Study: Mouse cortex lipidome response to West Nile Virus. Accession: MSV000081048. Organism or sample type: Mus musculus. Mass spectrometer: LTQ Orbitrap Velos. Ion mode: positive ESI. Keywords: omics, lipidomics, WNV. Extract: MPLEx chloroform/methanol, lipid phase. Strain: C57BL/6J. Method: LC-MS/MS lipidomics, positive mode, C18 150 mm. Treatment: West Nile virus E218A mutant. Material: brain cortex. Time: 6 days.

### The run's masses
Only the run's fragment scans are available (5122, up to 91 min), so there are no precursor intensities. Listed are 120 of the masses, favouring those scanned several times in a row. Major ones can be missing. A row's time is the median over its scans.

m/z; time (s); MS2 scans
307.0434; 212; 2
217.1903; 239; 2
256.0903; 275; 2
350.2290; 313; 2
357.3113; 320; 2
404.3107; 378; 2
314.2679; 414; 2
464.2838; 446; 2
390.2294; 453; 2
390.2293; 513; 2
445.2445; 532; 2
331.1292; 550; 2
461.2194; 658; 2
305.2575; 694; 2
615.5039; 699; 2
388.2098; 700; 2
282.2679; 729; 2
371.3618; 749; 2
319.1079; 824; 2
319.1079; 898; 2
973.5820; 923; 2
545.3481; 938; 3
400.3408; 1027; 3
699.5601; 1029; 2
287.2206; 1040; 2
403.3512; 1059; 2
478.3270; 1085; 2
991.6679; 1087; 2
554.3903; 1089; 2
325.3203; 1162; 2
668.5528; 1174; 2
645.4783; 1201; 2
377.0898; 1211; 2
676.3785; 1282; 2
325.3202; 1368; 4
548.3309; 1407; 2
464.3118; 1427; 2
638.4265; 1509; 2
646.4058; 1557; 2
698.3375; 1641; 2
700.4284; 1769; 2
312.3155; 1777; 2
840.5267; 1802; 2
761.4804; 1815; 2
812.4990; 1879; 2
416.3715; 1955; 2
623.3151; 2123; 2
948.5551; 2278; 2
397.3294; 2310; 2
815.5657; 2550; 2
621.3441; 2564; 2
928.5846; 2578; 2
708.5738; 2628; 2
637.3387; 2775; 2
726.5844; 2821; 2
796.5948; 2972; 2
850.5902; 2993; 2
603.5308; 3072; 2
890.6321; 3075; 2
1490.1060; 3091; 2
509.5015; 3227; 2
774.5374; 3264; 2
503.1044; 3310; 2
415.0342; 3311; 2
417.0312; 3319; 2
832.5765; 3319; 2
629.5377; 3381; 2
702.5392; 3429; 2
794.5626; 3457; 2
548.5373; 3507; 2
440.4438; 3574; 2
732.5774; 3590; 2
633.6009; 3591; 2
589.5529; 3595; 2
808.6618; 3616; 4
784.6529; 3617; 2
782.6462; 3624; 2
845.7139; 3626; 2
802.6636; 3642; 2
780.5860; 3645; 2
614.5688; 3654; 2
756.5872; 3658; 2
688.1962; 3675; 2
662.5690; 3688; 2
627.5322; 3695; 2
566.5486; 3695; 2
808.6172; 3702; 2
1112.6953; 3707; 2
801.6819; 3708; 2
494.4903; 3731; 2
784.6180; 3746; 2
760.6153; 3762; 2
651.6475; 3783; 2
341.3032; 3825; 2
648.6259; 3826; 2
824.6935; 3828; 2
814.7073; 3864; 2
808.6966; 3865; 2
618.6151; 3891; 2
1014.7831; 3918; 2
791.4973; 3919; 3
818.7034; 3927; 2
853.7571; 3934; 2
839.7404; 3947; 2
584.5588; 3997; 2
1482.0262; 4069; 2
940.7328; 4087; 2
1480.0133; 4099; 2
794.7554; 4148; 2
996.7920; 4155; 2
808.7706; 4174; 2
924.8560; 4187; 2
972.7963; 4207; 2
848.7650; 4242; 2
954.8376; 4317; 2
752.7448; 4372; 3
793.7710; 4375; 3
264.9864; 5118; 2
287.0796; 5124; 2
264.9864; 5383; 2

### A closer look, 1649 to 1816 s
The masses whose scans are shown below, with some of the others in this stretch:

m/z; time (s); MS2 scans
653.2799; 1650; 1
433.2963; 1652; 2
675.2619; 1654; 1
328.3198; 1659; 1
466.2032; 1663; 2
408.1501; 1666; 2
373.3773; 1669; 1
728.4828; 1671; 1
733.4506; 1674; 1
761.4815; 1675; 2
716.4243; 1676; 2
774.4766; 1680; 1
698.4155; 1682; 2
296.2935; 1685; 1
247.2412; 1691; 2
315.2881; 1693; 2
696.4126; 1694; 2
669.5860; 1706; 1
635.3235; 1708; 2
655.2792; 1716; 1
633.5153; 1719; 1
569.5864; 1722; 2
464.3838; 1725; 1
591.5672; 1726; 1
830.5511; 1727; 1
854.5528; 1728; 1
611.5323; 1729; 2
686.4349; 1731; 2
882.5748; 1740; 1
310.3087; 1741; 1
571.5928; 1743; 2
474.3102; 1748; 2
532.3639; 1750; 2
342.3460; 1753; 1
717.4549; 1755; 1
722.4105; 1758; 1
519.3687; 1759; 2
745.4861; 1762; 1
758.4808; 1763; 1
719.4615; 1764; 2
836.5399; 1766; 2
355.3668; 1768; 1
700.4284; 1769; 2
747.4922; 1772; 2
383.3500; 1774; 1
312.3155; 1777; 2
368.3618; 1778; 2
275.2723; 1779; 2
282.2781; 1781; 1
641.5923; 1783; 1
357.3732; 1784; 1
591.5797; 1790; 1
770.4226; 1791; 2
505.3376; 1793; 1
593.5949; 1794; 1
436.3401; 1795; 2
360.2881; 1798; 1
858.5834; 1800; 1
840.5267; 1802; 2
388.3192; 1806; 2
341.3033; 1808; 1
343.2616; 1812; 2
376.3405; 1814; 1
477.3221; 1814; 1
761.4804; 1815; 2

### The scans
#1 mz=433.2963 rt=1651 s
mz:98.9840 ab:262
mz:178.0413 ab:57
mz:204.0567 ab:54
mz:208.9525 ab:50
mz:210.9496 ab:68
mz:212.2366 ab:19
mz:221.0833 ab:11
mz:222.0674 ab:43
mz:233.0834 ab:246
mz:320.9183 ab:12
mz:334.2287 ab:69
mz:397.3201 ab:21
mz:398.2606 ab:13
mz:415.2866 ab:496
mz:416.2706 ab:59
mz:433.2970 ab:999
Mass differences fit NH3 to 416.2706, H2O to 415.2866.

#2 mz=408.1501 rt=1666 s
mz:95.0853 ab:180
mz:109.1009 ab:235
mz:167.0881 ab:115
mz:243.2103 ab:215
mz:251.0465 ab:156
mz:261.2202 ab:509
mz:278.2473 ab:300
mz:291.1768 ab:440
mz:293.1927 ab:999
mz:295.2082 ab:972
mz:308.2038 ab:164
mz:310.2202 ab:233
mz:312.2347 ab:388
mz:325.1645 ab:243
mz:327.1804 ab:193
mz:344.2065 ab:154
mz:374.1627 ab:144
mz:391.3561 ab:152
Mass differences fit H2S to 374.1627. Fragments with one fitting formula: 109.1009 C8H13+, 95.0853 C7H11+.

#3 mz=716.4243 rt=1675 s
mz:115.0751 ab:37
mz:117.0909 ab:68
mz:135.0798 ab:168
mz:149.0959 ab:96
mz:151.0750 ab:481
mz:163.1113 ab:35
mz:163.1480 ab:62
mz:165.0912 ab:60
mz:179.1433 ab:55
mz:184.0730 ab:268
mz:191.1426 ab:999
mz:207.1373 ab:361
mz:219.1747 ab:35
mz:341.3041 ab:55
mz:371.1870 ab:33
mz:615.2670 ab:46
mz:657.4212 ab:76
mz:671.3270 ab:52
Peaks explained: 191.1426 C13H19O+, 151.0750 C9H11O2+. Ion formula probably C42H58N3O7+.
Candidates for C42H57N3O7 [M+H]+, with the chance of each: Cc1cc(C(C)(C)C)c(O)c(C)c1Cn1c(=O)n(Cc2c(C)cc(C(C)(C)C)c(O)c2C)c(=O)n(Cc2c(C)c(O)c(C(C)(C)C)c(O)c2C)c1=O (in silico) (16%); none of these (84%)

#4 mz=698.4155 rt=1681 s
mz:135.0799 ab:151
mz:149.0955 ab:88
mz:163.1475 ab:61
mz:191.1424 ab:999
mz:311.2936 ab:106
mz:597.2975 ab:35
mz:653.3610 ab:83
Ranked ion formulas (unconfirmed): C40H61NO7P+ 0.28. Fragments with one fitting formula: 163.1475 C12H19+, 135.0799 C9H11O+.

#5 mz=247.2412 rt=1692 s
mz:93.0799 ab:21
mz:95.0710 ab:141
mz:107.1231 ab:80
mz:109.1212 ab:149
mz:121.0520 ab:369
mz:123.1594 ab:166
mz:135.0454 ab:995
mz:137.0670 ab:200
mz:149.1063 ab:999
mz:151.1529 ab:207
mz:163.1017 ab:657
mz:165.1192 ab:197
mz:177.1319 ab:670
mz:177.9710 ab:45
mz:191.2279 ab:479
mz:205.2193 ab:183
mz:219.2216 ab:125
Composition C18H31+; not identified further. This scan alone may not settle the call. Much of the strong signal is not assigned to this ion.

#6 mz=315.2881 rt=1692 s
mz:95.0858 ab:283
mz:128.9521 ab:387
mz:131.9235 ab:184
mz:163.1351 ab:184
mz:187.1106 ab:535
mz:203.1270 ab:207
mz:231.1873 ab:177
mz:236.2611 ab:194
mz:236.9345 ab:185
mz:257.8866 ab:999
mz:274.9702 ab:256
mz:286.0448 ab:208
Ion formula probably C19H39O3+. This scan alone may not settle the call.

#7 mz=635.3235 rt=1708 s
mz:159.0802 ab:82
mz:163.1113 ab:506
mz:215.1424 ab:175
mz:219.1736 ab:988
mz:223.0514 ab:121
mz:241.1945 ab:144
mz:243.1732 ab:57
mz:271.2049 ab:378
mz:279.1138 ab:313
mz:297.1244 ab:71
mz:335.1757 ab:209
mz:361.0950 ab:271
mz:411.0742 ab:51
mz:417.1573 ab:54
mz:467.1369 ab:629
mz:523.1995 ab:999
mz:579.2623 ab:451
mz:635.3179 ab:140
Mass differences fit C4H8 to 579.2623. Fragments with one fitting formula: 163.1113 C11H15O+.

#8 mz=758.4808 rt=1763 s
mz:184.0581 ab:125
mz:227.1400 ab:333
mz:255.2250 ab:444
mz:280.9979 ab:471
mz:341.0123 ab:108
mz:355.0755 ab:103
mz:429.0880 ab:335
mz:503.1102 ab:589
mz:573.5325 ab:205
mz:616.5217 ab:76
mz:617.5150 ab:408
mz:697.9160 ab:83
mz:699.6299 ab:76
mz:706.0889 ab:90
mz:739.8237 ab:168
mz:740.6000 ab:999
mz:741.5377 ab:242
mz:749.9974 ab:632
Ion formula probably C44H64N5O6+. Another ion of the same compound would help confirm this. Much of the strong signal is not assigned to this ion.

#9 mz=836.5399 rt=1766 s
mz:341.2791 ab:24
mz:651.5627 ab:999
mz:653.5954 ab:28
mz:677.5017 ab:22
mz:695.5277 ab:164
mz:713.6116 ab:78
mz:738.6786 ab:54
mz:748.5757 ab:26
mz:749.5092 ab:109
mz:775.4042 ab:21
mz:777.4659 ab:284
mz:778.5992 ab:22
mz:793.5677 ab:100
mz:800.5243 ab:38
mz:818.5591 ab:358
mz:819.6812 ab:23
Composition C46H79NO10P+; not identified further. This scan alone may not settle the call.

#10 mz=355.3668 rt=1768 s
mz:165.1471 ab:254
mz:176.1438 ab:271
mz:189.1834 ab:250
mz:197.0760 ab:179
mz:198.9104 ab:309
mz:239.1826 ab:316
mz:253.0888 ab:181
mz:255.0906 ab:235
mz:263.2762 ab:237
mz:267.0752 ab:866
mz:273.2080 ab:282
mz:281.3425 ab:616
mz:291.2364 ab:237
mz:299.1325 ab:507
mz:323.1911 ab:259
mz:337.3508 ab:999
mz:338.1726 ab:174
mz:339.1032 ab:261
Likely siloxane background ion. This scan alone may not settle the call.

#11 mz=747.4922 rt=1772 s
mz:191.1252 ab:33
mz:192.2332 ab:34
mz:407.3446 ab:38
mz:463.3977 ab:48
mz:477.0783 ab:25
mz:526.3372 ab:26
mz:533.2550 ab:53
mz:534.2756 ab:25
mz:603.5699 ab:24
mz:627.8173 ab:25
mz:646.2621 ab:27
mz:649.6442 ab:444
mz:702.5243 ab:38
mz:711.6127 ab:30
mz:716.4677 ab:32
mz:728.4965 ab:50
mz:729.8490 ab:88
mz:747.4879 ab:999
Ion formula probably C41H73NaO8P+. This scan alone may not settle the call.

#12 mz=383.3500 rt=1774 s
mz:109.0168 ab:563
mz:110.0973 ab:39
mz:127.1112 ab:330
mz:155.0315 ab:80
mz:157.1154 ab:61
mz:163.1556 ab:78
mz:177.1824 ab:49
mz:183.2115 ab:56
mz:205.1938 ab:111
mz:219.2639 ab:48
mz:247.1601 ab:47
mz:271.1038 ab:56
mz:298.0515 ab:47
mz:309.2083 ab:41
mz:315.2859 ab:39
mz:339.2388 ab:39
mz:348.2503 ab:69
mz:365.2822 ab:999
Ion formula probably C24H47O3+. This scan alone may not settle the call.

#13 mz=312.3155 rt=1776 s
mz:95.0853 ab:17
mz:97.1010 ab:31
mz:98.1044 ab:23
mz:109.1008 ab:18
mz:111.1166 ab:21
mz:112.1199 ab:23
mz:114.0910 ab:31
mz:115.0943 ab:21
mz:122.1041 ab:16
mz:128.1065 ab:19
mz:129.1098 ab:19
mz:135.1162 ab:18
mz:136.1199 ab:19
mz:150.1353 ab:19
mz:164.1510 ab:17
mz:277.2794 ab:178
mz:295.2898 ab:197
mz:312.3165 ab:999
Mass differences fit NH3 to 295.2898, H2O + NH3 to 277.2794. Fragments with one fitting formula: 111.1166 C8H15+, 109.1008 C8H13+, 97.1010 C7H13+, 95.0853 C7H11+.

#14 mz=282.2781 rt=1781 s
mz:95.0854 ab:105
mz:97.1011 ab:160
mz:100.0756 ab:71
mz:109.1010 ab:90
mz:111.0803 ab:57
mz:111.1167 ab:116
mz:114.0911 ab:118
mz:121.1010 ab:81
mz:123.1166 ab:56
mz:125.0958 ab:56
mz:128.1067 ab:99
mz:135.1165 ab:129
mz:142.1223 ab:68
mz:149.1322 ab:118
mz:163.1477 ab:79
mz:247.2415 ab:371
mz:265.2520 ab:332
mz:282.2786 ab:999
Tentatively the lipid FA 18:1 amide (C18H35NO, [M+H]+).

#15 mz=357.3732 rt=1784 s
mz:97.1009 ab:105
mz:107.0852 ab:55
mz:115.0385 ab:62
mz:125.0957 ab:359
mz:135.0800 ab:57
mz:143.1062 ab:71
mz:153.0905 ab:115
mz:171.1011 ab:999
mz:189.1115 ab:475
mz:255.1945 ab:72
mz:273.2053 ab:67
Fragments with one fitting formula: 143.1062 C8H15O2+, 135.0800 C9H11O+, 125.0957 C8H13O+, 115.0385 C5H7O3+, 97.1009 C7H13+.

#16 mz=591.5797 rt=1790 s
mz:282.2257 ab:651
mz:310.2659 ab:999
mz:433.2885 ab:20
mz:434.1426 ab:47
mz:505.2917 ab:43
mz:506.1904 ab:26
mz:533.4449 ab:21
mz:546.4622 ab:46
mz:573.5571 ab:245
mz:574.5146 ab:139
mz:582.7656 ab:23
Ion formula probably C38H75N2O2+. This scan alone may not settle the call.

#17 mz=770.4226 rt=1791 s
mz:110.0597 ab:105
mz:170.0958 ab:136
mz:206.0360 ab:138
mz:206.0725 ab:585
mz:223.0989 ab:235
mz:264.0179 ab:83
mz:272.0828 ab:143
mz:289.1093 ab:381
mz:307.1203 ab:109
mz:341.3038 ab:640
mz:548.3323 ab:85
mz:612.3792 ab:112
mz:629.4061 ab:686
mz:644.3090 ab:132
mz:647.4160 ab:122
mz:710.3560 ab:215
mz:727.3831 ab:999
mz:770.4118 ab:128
Mass differences fit C2H8NO4P to 629.4061. Fragments with one fitting formula: 170.0958 C12H12N+, 110.0597 C6H8NO+.

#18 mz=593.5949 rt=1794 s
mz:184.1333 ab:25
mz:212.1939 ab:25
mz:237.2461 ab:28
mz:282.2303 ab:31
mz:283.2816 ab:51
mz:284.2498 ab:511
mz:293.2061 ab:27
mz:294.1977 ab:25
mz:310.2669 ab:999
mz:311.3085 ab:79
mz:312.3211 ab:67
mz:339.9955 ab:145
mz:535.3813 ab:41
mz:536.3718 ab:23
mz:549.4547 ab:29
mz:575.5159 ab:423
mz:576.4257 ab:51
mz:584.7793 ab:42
Composition C38H77N2O2+; not identified further. This scan alone may not settle the call.

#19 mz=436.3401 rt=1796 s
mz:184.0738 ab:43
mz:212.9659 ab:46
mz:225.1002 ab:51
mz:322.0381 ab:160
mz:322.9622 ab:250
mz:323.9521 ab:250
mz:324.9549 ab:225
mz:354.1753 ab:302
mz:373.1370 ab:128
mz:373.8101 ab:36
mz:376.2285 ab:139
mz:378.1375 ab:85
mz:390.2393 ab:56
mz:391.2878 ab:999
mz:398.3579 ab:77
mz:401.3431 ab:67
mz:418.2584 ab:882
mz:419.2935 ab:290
Ion formula probably C26H46NO4+. This scan alone may not settle the call. Much of the strong signal is not assigned to this ion.

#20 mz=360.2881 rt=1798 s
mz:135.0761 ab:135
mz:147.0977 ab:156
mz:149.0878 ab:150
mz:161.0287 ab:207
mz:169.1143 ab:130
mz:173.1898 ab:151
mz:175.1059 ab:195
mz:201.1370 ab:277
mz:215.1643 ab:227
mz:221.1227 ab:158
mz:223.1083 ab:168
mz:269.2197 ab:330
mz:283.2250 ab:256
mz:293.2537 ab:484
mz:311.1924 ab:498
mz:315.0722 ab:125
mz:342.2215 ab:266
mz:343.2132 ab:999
Ion formula probably C23H38NO2+. This scan alone may not settle the call. Much of the strong signal is not assigned to this ion.

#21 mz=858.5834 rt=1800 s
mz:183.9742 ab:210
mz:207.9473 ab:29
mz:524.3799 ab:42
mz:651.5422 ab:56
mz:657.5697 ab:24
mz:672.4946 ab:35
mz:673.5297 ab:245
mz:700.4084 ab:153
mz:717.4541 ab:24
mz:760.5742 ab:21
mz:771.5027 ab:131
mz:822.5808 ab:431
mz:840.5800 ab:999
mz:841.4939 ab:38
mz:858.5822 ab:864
Ion formula probably C46H85NO11P+. This scan alone may not settle the call.

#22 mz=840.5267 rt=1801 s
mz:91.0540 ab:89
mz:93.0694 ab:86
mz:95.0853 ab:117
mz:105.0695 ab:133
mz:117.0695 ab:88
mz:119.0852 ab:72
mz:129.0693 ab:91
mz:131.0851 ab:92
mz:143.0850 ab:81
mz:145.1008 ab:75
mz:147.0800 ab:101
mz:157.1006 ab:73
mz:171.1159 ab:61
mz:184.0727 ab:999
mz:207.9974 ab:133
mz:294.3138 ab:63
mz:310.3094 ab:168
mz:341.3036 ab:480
Fragments with one fitting formula: 131.0851 C10H11+, 129.0693 C10H9+, 105.0695 C8H9+, 95.0853 C7H11+, 91.0540 C7H7+.

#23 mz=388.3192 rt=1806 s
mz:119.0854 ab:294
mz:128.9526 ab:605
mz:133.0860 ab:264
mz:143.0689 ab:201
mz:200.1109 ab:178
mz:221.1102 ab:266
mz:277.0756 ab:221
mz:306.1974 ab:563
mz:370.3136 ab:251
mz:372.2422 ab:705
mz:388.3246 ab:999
Ion formula probably C25H42NO2+. This scan alone may not settle the call.

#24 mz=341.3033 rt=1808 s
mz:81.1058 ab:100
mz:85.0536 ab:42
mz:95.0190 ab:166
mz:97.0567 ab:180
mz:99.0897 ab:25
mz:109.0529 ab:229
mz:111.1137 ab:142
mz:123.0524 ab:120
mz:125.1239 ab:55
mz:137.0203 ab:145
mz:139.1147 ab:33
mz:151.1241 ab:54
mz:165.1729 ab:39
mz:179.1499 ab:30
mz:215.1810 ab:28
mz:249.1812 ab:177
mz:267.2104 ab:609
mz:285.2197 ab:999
Composition C21H41O3+; not identified further. This scan alone may not settle the call.

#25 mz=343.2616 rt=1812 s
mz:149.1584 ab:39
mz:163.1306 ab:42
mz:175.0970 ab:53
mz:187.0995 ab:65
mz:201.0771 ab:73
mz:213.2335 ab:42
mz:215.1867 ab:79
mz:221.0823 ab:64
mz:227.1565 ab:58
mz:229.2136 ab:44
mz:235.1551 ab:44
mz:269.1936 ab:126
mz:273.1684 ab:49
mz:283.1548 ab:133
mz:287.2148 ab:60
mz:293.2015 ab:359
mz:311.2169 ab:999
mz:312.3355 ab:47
Composition C23H35O2+; not identified further. This scan alone may not settle the call. Much of the strong signal is not assigned to this ion.

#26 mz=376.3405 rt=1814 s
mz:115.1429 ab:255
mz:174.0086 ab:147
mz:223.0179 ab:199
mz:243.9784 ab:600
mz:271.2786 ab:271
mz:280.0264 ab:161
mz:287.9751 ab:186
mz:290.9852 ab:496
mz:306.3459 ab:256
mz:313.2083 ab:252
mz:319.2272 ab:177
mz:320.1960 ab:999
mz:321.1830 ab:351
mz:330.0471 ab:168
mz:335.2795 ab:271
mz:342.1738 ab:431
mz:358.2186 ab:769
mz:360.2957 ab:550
Ion formula probably C21H46NO4+. This scan alone may not settle the call.

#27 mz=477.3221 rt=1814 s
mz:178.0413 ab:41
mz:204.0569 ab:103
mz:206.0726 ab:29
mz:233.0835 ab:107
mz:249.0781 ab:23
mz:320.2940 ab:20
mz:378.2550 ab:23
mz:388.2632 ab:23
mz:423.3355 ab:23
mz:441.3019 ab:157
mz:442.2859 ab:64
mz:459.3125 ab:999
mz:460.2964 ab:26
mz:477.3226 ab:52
Ranked ion formulas (unconfirmed): C28H46ClN2O2+ 0.63. Top candidate: [M+H]+ of C28H45ClN2O2. Mass differences fit H2O to 459.3125, 2 H2O to 441.3019.

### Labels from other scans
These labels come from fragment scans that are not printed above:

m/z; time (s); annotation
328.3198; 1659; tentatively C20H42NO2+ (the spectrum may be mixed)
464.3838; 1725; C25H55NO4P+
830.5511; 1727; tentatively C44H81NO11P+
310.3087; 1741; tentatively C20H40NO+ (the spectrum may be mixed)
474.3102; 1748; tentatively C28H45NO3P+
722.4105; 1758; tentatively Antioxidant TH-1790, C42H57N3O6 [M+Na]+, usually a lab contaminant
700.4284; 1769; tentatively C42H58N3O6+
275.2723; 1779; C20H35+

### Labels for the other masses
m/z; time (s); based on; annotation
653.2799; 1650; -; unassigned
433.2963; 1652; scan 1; unassigned
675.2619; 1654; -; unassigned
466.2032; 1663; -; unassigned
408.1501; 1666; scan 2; unassigned
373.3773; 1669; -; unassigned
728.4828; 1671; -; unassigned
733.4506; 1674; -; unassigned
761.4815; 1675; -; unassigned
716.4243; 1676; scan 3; tentatively C42H58N3O7+
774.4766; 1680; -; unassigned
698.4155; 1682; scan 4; unassigned
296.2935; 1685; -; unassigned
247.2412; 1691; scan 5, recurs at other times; probably C18H31+ (the spectrum may be mixed) (perhaps background, or a peak's tail)
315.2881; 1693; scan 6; tentatively C19H39O3+
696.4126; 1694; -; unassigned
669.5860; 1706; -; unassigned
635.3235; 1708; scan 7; unassigned
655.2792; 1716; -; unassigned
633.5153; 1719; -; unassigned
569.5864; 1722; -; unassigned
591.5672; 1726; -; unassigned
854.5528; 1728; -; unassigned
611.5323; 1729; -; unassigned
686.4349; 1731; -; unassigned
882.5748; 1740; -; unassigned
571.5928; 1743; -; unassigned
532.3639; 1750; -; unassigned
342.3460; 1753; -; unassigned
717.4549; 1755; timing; probably [M+NH4]+ of the molecule that gives 722.4105 (tentatively Antioxidant TH-1790), usually a lab contaminant
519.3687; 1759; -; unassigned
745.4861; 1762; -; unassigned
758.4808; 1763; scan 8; tentatively C44H64N5O6+ (the spectrum may be mixed)
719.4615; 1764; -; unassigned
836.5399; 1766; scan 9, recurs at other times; probably C46H79NO10P+ (perhaps background, or a peak's tail)
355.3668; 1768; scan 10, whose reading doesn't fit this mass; unassigned
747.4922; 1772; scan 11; tentatively C41H73NaO8P+
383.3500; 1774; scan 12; tentatively C24H47O3+
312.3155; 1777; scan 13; unassigned
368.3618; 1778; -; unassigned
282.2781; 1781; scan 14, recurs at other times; tentatively FA 18:1 amide, C18H35NO [M+H]+, usually a lab contaminant (perhaps background, or a peak's tail)
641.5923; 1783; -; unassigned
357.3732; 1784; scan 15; unassigned
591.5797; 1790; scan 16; tentatively C38H75N2O2+
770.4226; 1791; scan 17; unassigned
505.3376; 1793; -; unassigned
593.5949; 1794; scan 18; probably C38H77N2O2+
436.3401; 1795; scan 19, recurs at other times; tentatively C26H46NO4+ (the spectrum may be mixed) (perhaps background, or a peak's tail)
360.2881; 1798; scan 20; tentatively C23H38NO2+ (the spectrum may be mixed)
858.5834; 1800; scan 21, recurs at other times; tentatively C46H85NO11P+ (perhaps background, or a peak's tail)
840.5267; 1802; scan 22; unassigned
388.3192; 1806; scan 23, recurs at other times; tentatively C25H42NO2+ (perhaps background, or a peak's tail)
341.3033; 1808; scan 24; probably C21H41O3+
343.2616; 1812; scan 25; probably C23H35O2+ (the spectrum may be mixed)
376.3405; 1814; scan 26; tentatively C21H46NO4+
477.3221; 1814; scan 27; unassigned
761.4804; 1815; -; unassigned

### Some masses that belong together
- At 1758 s, 2 masses probably come from one molecule, tentatively Antioxidant TH-1790 (C42H57N3O6), usually a lab contaminant: 722.4105 [M+Na]+ and 717.4549 [M+NH4]+.